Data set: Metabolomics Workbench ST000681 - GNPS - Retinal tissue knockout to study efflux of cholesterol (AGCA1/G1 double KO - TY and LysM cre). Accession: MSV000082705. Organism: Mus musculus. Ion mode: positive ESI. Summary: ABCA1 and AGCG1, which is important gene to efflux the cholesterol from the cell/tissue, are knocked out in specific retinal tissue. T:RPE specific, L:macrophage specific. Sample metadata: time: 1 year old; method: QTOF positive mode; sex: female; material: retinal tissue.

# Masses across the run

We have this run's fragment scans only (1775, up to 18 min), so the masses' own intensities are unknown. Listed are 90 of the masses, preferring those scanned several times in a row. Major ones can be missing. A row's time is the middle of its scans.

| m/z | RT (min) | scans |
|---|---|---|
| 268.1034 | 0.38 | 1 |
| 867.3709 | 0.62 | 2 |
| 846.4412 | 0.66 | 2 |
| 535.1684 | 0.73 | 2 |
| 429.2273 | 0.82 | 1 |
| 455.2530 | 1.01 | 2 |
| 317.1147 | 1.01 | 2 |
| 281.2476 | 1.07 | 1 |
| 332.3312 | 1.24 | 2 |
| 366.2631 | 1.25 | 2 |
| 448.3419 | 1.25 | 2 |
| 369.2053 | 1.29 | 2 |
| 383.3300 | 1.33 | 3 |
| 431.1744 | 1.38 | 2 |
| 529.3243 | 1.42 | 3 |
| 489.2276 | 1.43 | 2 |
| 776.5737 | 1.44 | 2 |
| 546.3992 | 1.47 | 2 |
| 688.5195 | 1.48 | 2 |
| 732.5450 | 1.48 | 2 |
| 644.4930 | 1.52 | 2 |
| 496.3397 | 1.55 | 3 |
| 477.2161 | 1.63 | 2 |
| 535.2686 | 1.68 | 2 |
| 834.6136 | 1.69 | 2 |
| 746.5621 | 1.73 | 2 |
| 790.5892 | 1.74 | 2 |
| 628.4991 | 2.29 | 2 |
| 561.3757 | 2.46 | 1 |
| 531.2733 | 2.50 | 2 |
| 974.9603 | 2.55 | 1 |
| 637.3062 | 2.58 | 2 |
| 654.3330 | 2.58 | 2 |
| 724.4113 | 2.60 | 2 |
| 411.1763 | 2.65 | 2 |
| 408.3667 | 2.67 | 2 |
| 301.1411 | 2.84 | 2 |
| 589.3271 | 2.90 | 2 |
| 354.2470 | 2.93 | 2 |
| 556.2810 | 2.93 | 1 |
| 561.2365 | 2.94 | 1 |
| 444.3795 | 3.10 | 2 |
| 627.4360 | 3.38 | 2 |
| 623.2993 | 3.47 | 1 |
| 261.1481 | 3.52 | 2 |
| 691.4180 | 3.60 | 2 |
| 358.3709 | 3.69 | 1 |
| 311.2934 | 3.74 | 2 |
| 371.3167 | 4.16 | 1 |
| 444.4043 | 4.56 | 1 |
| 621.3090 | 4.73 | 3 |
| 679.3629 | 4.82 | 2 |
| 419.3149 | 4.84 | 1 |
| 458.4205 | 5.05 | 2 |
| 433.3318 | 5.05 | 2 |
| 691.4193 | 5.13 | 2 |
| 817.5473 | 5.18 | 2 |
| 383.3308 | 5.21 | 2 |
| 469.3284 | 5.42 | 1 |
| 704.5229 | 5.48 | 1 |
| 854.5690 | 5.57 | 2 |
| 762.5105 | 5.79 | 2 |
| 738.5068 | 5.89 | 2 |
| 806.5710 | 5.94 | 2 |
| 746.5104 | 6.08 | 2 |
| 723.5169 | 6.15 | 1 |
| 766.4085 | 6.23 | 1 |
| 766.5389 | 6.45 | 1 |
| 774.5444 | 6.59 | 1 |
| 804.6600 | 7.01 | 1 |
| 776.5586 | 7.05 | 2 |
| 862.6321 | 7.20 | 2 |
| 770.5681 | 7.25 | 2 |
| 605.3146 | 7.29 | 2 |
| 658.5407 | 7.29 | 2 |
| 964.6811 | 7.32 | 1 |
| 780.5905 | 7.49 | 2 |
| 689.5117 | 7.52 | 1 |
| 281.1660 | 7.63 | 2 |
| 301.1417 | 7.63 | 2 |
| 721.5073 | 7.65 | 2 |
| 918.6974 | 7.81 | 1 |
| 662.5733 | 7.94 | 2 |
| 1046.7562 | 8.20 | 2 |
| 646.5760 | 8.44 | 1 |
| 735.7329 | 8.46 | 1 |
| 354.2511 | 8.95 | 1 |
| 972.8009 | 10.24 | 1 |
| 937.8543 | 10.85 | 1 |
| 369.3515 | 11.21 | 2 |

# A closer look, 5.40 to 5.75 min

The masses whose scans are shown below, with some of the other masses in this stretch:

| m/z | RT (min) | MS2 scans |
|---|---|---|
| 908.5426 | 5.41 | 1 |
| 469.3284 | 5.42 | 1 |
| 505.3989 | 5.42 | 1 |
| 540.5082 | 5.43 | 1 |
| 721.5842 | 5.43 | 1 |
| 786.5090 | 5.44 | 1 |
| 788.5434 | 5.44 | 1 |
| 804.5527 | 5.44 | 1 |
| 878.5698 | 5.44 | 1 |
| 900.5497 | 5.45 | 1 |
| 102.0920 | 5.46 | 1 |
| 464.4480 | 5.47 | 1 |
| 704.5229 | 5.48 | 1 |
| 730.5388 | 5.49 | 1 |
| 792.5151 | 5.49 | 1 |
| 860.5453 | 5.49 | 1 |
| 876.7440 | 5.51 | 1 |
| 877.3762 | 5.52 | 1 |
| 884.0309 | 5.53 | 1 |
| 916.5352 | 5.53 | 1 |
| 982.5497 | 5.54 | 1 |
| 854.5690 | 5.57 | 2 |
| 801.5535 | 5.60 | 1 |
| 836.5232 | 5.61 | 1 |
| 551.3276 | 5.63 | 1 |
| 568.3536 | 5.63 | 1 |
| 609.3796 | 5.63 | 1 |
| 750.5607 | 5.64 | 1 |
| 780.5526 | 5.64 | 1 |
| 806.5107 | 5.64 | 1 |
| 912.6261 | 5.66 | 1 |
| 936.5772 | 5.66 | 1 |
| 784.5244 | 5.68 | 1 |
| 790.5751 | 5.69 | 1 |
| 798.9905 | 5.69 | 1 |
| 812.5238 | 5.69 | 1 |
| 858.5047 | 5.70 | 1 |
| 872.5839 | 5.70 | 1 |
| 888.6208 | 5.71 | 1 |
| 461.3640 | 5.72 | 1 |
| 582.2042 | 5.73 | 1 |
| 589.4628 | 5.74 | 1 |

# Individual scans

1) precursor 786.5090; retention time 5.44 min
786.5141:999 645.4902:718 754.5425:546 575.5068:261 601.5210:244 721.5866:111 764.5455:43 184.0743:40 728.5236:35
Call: The ion is best explained as C45H73NO8P+.

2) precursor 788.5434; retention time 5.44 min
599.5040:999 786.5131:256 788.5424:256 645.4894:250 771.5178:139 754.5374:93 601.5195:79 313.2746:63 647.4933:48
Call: Level 3: PG 36:4 | C42H75O10P | [M+NH4]+.

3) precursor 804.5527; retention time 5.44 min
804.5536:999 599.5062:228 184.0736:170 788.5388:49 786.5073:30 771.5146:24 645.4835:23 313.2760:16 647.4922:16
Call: PC 38:7, C46H78NO8P, [M+H]+; phosphatidylcholine by its class-specific fragments.

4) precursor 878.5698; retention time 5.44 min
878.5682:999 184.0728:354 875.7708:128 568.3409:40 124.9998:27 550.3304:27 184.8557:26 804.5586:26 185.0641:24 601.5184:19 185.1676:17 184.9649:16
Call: Peaks explained: 550.3304 C30H49NO6P+, 184.0728 C5H15NO4P+, 124.9998 C2H6O4P+. Lipid: PC 44:12 (C52H80NO8P, [M+H]+).

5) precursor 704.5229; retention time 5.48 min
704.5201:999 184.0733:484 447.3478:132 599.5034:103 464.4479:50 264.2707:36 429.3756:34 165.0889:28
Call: Fragment formulas: 464.4479 C30H58NO2+, 264.2707 C18H34N+, 184.0733 C5H15NO4P+. Fragments are those of a phosphatidylcholine. Mass fits PC 30:1, C38H74NO8P, as [M+H]+.

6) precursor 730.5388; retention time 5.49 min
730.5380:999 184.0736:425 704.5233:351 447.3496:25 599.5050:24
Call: Lipid: PC 32:2 (C40H76NO8P, [M+H]+).

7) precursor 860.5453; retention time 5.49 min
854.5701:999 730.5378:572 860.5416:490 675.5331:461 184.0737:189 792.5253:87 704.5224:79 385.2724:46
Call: phosphatidylserine; PS 42:8; C48H78NO10P; [M+H]+.

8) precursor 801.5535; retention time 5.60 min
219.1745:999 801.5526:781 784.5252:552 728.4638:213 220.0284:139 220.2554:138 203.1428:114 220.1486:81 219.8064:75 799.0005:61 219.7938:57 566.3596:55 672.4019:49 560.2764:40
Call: Peaks explained: 784.5252 C48H70N3O6+, 728.4638 C44H62N3O6+, 672.4019 C40H54N3O6+, 566.3596 C33H48N3O5+, 219.1745 C15H23O+, 203.1428 C14H19O+. [M+NH4]+ of C48H69N3O6; best candidate, uncertain: Irganox 3114, CC(C)(C)c1cc(Cn2c(=O)n(Cc3cc(C(C)(C)C)c(O)c(C(C)(C)C)c3)c(=O)n(Cc3cc(C(C)(C)C)c(O)c(C(C)(C)C)c3)c2=O)cc(C(C)(C)C)c1O. Estimated probability 0.66. Likely class: Benzene and substituted derivatives.
Structure candidates for C48H69N3O6 [M+NH4]+, most likely first:
Irganox 3114, CC(C)(C)c1cc(Cn2c(=O)n(Cc3cc(C(C)(C)C)c(O)c(C(C)(C)C)c3)c(=O)n(Cc3cc(C(C)(C)C)c(O)c(C(C)(C)C)c3)c2=O)cc(C(C)(C)C)c1O (0.66)
not listed (0.34)

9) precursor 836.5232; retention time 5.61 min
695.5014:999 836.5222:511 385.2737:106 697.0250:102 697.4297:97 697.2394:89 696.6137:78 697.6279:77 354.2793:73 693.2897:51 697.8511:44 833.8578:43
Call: Level 3: PE 44:12 | C49H74NO8P | [M+H]+.

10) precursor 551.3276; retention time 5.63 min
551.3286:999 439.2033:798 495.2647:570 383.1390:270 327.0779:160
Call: [M+H]+ of C34H47O4P; best candidate, uncertain: bis(2,4-ditert-butylphenyl) phenyl phosphate, CC(C)(C)c1ccc(OP(=O)(Oc2ccccc2)Oc2ccc(C(C)(C)C)cc2C(C)(C)C)c(C(C)(C)C)c1. Estimated probability 0.55. Likely class: Organic phosphoric acids and derivatives.
Structure candidates for C34H47O4P [M+H]+, most likely first:
bis(2,4-ditert-butylphenyl) phenyl phosphate, CC(C)(C)c1ccc(OP(=O)(Oc2ccccc2)Oc2ccc(C(C)(C)C)cc2C(C)(C)C)c(C(C)(C)C)c1 (0.55)
not listed (0.45)

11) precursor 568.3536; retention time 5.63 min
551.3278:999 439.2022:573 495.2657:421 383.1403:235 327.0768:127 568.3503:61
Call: Elutes with scan 10, and together they fit one molecule, C34H47O4P, as [M+H]+ there and [M+NH4]+ here. That would make the ion C34H51NO4P+.
Structure candidates for C34H47O4P [M+NH4]+, most likely first:
bis(2,4-ditert-butylphenyl) phenyl phosphate, CC(C)(C)c1ccc(OP(=O)(Oc2ccccc2)Oc2ccc(C(C)(C)C)cc2C(C)(C)C)c(C(C)(C)C)c1 (0.22)
CC(C)(C)c1ccc(OP(=O)(Oc2ccc(C(C)(C)C)cc2)Oc2ccc(C(C)(C)C)cc2C(C)(C)C)cc1 (in silico) (0.12)
not listed (0.66)

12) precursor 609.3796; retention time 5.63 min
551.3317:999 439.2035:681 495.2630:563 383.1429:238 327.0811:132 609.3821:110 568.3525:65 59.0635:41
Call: Ion formula probably C36H54N2O4P+. Another ion of the same compound would help confirm this. Estimated probability 0.85.

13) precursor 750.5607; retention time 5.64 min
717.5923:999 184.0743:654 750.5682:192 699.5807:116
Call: Ion formula probably C40H81NO9P+. Much of the strong signal is not assigned to this ion.

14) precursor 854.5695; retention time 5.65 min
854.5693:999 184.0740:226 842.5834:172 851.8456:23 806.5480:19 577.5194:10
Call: PC 42:10, C50H80NO8P, [M+H]+; phosphatidylcholine by its class-specific fragments. Only the total of carbons and double bonds is known.

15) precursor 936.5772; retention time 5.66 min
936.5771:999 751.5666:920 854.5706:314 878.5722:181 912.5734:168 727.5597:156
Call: Ion formula probably C54H83NO10P+.

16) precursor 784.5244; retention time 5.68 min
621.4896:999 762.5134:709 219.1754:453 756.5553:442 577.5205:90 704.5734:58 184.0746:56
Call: Comes out with scan 8, and the two masses fit one molecule, C48H69N3O6, as [M+NH4]+ there and [M+H]+ here. So this ion is probably C48H70N3O6+.

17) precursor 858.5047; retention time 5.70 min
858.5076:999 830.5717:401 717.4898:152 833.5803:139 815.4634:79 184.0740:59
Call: Ion formula probably C49H74NNaO8P+.

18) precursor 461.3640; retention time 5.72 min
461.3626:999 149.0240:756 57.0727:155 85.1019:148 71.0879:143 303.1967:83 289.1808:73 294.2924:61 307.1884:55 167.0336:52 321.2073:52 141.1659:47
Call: Tentatively CC(C)CCCCCCCCOC(=O)c1ccccc1C(=O)OCCCCCCCC(C)C or a related isomer (C29H48O4, [M+H]+). Estimated probability 0.51. Likely class: Benzene and substituted derivatives.
Structure candidates for C29H48O4 [M+H]+, most likely first:
CC(C)CCCCCCCCOC(=O)c1ccccc1C(=O)OCCCCCCCC(C)C (0.15)
1-O-decyl 2-O-undecyl benzene-1,2-dicarboxylate, CCCCCCCCCCCOC(=O)c1ccccc1C(=O)OCCCCCCCCCC (0.08)
CC(C)CCCCCCCCCCOC(=O)c1ccccc1C(=O)OCCCCCC(C)C (0.05)
1-O-decyl 2-O-(9-methyldecyl) benzene-1,2-dicarboxylate, CCCCCCCCCCOC(=O)c1ccccc1C(=O)OCCCCCCCCC(C)C (0.04)
2-O-(8-methylnonyl) 1-O-undecyl benzene-1,2-dicarboxylate, CCCCCCCCCCCOC(=O)c1ccccc1C(=O)OCCCCCCCC(C)C (0.03)
not listed (0.65)

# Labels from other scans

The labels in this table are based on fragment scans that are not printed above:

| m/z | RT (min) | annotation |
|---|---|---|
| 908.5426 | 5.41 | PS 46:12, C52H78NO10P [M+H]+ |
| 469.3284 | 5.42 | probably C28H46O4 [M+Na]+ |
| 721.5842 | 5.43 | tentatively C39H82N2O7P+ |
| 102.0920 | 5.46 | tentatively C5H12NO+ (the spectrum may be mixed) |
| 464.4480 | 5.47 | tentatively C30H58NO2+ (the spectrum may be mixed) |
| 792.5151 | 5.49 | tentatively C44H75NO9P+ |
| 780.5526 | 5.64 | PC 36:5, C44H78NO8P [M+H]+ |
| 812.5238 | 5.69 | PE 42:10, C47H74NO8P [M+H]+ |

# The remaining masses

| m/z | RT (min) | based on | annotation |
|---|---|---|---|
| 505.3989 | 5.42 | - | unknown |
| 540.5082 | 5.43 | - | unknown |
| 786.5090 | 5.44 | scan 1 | C45H73NO8P+ |
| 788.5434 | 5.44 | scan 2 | PG 36:4 or its isomer BMP, C42H75O10P [M+NH4]+ |
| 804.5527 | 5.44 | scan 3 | PC 38:7, C46H78NO8P [M+H]+ |
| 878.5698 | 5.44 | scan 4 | PC 44:12, C52H80NO8P [M+H]+ |
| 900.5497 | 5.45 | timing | probably [M+Na]+ of the molecule that gives 878.5698 (PC 44:12) |
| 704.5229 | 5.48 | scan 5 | PC 30:1, C38H74NO8P [M+H]+ |
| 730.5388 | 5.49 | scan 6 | PC 32:2, C40H76NO8P [M+H]+ |
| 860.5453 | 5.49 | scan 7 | PS 42:8, C48H78NO10P [M+H]+ |
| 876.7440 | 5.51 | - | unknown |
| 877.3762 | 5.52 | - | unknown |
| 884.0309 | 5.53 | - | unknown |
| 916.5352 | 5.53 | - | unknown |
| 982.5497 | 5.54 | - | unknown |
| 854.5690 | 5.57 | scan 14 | PC 42:10, C50H80NO8P [M+H]+ |
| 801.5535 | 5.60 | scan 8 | tentatively Irganox 3114, C48H69N3O6 [M+NH4]+, usually a lab contaminant |
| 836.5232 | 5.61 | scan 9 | PE 44:12, C49H74NO8P [M+H]+ |
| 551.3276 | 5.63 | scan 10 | tentatively bis(2,4-ditert-butylphenyl) phenyl phosphate, C34H47O4P [M+H]+, usually a lab contaminant |
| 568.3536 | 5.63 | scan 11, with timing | probably [M+NH4]+ of the molecule that gives 551.3276 (tentatively bis(2,4-ditert-butylphenyl) phenyl phosphate), usually a lab contaminant |
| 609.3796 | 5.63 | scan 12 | tentatively C36H54N2O4P+ |
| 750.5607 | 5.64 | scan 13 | tentatively C40H81NO9P+ (the spectrum may be mixed) |
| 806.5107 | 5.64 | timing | probably [M+Na]+ of the molecule that gives 801.5535 (tentatively Irganox 3114), usually a lab contaminant |
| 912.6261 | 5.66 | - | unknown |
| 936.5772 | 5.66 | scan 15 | tentatively C54H83NO10P+ |
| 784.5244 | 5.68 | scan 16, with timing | probably [M+H]+ of the molecule that gives 801.5535 (tentatively Irganox 3114), usually a lab contaminant |
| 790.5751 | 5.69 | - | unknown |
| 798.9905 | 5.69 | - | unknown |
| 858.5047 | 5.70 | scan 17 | tentatively C49H74NNaO8P+ |
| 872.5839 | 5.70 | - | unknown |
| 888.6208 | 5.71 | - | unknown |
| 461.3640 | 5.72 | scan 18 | tentatively CC(C)CCCCCCCCOC(=O)c1ccccc1C(=O)OCCCCCCCC(C)C or an isomer, C29H48O4 [M+H]+, usually a lab contaminant |
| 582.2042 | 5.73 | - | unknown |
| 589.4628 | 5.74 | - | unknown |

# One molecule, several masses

- At 5.44 min, 2 masses probably come from one molecule, PC 44:12 (C52H80NO8P): 878.5698 [M+H]+ and 900.5497 [M+Na]+.
- At 5.60 min, 3 masses probably come from one molecule, tentatively Irganox 3114 (C48H69N3O6), usually a lab contaminant: 801.5535 [M+NH4]+, 784.5244 [M+H]+ and 806.5107 [M+Na]+.
- At 5.63 min, 2 masses probably come from one molecule, tentatively bis(2,4-ditert-butylphenyl) phenyl phosphate (C34H47O4P), usually a lab contaminant: 551.3276 [M+H]+ and 568.3536 [M+NH4]+.